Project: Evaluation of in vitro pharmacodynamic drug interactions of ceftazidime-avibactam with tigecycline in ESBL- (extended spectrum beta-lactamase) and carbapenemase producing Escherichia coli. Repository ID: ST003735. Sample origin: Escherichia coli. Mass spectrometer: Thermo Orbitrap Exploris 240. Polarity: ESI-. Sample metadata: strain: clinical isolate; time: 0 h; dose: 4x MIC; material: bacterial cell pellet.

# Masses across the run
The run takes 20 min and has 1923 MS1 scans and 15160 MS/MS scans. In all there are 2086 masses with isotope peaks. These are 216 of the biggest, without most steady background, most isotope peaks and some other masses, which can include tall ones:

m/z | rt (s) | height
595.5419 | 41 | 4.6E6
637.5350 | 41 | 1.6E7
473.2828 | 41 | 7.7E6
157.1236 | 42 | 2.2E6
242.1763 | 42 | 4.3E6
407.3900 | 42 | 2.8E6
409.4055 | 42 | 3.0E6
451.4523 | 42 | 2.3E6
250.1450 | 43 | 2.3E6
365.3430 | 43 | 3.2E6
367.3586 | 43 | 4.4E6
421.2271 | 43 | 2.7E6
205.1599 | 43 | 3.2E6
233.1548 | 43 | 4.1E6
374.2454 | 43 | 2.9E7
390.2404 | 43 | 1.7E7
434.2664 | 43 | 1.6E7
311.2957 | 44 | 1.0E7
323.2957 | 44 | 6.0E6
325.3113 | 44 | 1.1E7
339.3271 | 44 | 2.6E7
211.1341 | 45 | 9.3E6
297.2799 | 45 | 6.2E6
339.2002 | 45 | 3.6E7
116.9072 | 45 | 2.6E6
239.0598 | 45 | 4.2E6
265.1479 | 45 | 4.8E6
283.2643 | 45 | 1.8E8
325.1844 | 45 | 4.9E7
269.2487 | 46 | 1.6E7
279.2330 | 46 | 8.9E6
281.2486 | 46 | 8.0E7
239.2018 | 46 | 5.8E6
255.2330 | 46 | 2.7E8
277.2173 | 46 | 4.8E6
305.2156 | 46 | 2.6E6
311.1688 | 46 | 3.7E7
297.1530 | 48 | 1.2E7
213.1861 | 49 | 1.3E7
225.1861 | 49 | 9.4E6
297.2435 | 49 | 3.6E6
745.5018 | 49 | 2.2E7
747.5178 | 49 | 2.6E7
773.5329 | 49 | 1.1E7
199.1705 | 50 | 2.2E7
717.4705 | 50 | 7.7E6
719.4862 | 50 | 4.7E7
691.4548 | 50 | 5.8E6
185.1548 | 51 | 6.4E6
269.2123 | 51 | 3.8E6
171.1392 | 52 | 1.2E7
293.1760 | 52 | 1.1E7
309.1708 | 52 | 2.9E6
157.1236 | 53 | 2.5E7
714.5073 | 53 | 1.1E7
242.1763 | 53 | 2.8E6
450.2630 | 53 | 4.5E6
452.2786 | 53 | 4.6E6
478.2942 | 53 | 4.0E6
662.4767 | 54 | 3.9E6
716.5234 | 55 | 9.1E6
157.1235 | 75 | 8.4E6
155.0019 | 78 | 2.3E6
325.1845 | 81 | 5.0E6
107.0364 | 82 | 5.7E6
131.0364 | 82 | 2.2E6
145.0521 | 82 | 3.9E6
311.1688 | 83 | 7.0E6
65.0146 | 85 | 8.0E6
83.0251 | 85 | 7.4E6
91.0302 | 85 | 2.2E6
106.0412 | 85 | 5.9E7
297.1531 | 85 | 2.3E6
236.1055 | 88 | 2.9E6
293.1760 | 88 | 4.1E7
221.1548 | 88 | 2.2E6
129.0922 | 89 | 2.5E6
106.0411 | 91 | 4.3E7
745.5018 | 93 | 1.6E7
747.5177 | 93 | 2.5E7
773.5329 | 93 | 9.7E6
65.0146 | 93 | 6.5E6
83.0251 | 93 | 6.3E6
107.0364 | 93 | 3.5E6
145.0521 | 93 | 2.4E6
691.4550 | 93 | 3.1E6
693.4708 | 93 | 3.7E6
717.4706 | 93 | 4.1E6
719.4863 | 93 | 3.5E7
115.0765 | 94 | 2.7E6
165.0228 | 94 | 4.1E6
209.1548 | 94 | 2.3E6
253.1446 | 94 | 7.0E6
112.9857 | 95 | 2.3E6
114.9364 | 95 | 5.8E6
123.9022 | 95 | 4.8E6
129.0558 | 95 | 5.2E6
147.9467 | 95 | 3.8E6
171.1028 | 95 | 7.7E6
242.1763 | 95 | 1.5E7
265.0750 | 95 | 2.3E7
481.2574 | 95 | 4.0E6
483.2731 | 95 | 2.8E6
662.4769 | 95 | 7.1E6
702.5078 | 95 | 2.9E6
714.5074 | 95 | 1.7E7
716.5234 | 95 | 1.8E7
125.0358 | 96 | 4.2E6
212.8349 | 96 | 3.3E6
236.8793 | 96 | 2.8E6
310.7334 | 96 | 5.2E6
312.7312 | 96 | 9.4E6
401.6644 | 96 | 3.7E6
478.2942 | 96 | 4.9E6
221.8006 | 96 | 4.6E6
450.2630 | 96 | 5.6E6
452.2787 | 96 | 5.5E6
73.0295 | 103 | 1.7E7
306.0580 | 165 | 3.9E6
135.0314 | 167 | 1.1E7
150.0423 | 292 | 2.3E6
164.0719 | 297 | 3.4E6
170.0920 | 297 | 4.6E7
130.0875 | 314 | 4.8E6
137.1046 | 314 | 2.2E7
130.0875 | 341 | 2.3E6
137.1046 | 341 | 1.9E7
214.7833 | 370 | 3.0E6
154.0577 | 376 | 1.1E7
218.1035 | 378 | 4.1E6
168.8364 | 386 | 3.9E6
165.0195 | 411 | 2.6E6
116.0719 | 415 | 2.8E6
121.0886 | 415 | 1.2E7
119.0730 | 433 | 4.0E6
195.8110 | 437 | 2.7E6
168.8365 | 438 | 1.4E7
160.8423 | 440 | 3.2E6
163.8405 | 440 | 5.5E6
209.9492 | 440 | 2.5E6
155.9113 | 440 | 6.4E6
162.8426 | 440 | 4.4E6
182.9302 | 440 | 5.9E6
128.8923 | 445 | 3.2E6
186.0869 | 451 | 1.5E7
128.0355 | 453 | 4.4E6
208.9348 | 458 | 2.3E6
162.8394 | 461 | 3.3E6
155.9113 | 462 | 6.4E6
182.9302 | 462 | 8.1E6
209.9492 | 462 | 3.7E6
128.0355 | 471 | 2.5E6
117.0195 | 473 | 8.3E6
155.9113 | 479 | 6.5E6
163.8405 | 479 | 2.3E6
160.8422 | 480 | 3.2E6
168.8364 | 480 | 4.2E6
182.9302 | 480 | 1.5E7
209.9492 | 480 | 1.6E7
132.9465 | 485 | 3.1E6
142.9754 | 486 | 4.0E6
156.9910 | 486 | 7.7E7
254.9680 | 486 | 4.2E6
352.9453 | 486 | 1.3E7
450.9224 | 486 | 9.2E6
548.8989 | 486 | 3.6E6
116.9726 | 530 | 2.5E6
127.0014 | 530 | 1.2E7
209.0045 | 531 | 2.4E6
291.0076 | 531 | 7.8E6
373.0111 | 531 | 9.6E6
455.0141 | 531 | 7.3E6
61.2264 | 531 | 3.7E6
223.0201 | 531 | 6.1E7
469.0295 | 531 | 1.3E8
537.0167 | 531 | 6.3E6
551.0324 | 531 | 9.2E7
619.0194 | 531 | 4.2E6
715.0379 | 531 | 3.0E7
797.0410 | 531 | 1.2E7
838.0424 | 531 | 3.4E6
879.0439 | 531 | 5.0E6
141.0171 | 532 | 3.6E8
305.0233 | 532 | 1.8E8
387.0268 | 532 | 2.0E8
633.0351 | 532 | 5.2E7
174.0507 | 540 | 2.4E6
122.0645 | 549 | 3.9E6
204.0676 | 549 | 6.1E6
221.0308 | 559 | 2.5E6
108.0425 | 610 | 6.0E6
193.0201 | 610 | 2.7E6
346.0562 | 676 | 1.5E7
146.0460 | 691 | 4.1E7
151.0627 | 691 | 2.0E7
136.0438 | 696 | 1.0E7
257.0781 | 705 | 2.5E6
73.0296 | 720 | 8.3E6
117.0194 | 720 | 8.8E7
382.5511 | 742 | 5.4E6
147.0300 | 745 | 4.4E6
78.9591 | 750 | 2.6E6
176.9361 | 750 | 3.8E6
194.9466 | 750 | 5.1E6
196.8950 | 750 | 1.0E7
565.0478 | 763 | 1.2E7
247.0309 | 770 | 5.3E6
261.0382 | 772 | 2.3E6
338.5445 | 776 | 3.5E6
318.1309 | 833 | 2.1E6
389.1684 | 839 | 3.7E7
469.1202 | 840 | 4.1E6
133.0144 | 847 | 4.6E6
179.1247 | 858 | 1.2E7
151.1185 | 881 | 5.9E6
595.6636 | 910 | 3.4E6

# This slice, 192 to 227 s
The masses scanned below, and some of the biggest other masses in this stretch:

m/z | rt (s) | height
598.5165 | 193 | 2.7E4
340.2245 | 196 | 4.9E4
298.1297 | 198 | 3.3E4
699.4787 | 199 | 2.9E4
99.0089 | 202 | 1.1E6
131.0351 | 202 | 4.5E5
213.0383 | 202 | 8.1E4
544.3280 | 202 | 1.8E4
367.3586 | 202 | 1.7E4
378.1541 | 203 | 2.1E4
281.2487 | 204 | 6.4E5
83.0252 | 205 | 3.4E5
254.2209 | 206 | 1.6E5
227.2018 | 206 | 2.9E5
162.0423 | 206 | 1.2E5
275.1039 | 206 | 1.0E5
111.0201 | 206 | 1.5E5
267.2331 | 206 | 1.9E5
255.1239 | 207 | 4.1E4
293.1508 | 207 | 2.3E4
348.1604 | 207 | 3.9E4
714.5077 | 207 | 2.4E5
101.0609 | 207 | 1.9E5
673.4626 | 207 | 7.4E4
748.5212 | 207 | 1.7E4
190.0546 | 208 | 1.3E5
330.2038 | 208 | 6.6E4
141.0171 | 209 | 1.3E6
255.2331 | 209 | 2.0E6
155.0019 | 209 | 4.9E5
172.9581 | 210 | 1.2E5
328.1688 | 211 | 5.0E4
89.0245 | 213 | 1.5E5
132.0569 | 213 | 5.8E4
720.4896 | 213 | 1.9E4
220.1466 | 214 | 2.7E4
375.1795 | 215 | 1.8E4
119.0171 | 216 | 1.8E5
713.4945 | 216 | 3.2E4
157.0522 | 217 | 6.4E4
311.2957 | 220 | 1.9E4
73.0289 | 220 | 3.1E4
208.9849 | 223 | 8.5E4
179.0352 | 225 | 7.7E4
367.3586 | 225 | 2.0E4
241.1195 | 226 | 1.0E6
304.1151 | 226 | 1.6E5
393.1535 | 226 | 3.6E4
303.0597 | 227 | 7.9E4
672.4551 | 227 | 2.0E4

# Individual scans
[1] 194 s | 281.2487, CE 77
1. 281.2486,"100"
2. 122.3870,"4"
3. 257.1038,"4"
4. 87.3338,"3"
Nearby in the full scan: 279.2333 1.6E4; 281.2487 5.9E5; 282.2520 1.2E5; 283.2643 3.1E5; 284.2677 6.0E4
Best ion formula, uncertain: C18H33O2-. This scan alone may not settle the call.

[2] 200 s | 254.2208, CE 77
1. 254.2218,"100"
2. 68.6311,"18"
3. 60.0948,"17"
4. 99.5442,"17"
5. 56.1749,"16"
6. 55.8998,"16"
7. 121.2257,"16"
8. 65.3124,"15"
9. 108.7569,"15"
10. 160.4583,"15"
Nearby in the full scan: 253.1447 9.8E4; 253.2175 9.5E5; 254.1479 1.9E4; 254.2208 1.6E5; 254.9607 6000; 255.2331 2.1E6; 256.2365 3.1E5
Best ion formula, uncertain: C16H29O2-. The selected precursor is its M+1 isotope peak.

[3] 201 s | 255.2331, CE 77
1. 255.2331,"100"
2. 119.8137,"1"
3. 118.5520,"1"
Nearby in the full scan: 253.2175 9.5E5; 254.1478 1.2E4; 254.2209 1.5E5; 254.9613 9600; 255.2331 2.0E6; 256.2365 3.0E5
Composition C16H31O2-; not identified further. This scan alone may not settle the call.

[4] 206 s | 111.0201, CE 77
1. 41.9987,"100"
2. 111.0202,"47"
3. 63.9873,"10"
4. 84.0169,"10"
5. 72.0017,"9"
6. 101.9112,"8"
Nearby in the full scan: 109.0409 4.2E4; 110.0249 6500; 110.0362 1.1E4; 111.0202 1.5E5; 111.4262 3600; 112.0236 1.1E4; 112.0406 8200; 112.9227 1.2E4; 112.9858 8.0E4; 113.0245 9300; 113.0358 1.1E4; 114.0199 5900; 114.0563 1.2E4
Composition C4H3N2O2-; not identified further. Estimated probability 1.00.
Assigned peaks: 111.0202: C4H3N2O2- (precursor) | 41.9987: CNO- (loss of C3H3NO)

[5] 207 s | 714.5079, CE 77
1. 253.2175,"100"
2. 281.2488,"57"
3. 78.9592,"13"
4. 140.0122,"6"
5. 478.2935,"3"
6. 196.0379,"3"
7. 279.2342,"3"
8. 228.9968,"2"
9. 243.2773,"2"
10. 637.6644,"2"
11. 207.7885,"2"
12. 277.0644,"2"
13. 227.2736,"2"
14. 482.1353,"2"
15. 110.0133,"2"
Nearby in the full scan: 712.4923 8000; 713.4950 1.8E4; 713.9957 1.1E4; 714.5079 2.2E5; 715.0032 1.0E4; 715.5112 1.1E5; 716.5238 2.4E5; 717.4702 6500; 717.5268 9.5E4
Level 3: PE 16:1_18:1 | C39H74NO8P | [M-H]-.
Assigned peaks: 281.2488: C18H33O2- | 253.2175: C16H29O2- | 140.0122: C2H7NO4P- | 78.9592: O3P-

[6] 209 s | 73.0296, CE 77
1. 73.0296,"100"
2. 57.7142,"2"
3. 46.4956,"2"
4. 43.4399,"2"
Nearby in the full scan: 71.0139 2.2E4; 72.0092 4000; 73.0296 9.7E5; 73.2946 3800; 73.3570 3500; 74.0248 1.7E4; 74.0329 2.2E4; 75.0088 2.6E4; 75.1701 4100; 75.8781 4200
Composition C3H5O2-; not identified further. This scan alone may not settle the call.

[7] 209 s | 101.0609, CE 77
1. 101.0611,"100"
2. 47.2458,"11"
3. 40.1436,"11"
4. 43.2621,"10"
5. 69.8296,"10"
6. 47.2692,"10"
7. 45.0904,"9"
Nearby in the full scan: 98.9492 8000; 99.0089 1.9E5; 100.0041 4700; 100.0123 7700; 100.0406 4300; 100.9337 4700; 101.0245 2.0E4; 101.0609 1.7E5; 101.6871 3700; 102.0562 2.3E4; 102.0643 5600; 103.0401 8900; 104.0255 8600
Best ion formula, uncertain: C5H9O2-. This scan alone may not settle the call.

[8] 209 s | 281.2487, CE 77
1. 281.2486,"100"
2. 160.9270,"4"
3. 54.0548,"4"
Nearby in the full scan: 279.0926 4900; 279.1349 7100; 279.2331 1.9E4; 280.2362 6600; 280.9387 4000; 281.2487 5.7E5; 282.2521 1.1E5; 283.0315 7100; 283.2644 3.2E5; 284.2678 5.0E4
Composition C18H33O2-; not identified further. This scan alone may not settle the call.

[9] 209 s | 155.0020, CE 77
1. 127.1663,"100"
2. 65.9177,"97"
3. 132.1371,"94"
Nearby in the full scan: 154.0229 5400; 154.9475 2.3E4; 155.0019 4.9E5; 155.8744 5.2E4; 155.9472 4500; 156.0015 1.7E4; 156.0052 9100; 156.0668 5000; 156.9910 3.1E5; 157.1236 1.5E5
Best ion formula, uncertain: C3H7O5S-. This scan alone may not settle the call. Much of the strong signal is not assigned to this ion.

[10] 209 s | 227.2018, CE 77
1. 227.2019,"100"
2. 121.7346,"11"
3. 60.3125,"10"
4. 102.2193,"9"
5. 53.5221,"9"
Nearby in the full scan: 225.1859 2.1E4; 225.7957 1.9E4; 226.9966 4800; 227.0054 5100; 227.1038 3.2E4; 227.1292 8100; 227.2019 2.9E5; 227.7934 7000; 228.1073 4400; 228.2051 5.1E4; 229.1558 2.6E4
Composition C14H27O2-; not identified further. This scan alone may not settle the call.

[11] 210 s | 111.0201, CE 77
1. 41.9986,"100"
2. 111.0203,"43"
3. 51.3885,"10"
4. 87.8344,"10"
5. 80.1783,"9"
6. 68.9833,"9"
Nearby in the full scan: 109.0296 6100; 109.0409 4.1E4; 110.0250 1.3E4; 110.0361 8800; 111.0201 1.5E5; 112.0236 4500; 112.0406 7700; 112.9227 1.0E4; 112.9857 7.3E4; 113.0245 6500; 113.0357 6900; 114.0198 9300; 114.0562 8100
Composition C4H3N2O2-; not identified further. This scan alone may not settle the call. Estimated probability 0.98.
Assigned peaks: 111.0203: C4H3N2O2- (precursor) | 41.9986: CNO- (loss of C3H3NO)

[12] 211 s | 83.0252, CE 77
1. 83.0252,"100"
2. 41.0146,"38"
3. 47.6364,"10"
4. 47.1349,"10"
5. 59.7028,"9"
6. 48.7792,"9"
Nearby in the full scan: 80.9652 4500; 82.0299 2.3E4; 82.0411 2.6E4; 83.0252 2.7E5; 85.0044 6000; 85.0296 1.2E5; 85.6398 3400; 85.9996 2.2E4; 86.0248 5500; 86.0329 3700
Composition C3H3N2O-; not identified further. This scan alone may not settle the call.

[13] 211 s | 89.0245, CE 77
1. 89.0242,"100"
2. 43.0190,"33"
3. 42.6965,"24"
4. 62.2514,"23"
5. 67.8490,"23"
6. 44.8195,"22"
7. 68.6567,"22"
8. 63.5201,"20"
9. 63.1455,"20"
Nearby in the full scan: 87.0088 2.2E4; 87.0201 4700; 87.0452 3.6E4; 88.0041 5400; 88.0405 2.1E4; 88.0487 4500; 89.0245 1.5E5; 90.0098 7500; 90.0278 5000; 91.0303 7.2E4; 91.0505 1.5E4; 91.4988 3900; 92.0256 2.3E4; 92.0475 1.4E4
Composition C3H5O3-; not identified further. This scan alone may not settle the call. Much of the strong signal is not assigned to this ion.

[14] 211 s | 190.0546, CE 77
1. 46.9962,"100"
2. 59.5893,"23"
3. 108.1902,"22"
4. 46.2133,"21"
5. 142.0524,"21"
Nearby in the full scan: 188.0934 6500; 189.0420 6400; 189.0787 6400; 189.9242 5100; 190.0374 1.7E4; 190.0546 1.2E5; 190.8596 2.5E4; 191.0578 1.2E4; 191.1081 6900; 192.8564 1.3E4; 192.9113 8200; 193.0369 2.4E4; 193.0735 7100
Best ion formula, uncertain: C7H12NO3S-. Estimated probability 0.52.
Assigned peaks: 46.9962: CH3S-

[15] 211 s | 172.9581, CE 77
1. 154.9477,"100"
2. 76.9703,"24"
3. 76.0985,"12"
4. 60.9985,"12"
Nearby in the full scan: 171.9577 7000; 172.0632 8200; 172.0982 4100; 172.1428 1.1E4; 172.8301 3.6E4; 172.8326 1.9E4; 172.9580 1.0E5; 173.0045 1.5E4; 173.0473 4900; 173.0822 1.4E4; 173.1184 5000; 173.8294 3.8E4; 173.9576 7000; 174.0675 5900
Likely inorganic or metal-containing ion. Estimated probability 0.65.

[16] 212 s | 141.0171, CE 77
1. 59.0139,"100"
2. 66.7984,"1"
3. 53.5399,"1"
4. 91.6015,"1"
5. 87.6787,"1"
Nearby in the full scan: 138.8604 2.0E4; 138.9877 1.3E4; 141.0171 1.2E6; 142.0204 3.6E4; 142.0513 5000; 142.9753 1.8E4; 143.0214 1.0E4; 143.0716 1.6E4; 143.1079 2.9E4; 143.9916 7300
Best ion formula, uncertain: C4H6NaO4-. This ion alone may not settle the call. Estimated probability 0.82.
Assigned peaks: 59.0139: C2H3O2- (loss of C2H3NaO2)

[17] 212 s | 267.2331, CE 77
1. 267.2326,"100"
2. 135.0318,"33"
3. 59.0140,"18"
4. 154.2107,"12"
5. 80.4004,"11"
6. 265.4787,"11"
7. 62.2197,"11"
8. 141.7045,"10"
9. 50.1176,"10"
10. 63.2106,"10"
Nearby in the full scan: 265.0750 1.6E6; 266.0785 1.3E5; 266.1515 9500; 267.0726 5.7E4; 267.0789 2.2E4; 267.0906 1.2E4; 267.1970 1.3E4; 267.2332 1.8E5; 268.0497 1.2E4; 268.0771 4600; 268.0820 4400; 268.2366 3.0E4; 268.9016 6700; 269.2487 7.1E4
Best ion formula, uncertain: C17H31O2-. This scan alone may not settle the call.

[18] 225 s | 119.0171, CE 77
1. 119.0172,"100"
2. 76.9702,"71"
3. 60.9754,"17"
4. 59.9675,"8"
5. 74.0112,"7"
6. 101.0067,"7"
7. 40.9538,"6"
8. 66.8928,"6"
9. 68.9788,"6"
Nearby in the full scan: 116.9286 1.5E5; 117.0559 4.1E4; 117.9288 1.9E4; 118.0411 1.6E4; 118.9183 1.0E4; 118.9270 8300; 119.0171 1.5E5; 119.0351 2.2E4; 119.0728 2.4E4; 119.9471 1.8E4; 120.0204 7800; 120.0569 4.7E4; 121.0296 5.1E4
Best ion formula, uncertain: C4H7O2S-. Estimated probability 0.51. Likely class: Sulfonyls.
Assigned peaks: 119.0172: C4H7O2S- (precursor) | 101.0067: C4H5OS- (loss of H2O) | 76.9702: CHO2S- (loss of C3H6) | 60.9754: CHOS- (loss of C3H6O)

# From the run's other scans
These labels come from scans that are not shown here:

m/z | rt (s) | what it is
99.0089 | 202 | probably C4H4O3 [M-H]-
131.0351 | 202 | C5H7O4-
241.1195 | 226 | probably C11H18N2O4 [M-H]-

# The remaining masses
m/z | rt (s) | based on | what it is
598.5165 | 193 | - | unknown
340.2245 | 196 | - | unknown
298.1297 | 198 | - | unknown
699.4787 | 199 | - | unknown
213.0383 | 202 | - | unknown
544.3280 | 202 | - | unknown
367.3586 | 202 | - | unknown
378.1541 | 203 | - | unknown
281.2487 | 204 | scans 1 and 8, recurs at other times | tentatively C18H33O2- (perhaps background, or a peak's tail)
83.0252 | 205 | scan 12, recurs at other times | probably C3H3N2O- (perhaps background, or a peak's tail)
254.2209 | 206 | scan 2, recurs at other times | perhaps an isotope peak of C16H29O2- (perhaps background, or a peak's tail)
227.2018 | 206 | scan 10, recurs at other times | probably C14H27O2- (perhaps background, or a peak's tail)
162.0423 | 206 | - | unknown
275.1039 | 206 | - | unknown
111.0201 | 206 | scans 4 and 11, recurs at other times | C4H3N2O2- (perhaps background, or a peak's tail)
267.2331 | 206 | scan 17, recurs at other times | tentatively C17H31O2- (perhaps background, or a peak's tail)
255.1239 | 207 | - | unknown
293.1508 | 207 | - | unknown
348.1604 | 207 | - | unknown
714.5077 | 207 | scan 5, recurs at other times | PE 16:1_18:1, C39H74NO8P [M-H]- (perhaps background, or a peak's tail)
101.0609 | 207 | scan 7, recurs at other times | tentatively C5H9O2- (perhaps background, or a peak's tail)
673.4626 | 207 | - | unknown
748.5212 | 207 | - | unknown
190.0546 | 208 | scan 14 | tentatively C7H12NO3S-
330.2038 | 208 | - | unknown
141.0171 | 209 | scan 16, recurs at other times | tentatively C4H6NaO4- (perhaps background, or a peak's tail)
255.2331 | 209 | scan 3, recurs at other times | probably C16H31O2- (perhaps background, or a peak's tail)
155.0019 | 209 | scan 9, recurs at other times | tentatively C3H7O5S- (the spectrum may be mixed) (perhaps background, or a peak's tail)
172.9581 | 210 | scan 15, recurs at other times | probably an inorganic or metal-containing ion (perhaps background, or a peak's tail)
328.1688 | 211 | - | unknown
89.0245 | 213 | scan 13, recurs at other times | probably C3H5O3- (the spectrum may be mixed) (perhaps background, or a peak's tail)
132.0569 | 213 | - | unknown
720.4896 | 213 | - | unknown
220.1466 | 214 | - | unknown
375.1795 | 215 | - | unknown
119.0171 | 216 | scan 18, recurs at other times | tentatively C4H7O2S- (perhaps background, or a peak's tail)
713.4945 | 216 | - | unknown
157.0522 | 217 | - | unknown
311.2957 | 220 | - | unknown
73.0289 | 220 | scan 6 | probably C3H5O2-
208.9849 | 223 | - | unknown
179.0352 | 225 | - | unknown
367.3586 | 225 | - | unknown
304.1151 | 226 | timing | probably [M+NO3]- of the molecule that gives 241.1195 (C11H18N2O4)
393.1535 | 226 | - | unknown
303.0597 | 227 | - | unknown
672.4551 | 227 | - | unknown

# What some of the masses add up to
- At 226 s, 2 masses probably come from one molecule, C11H18N2O4: 241.1195 [M-H]- and 304.1151 [M+NO3]-.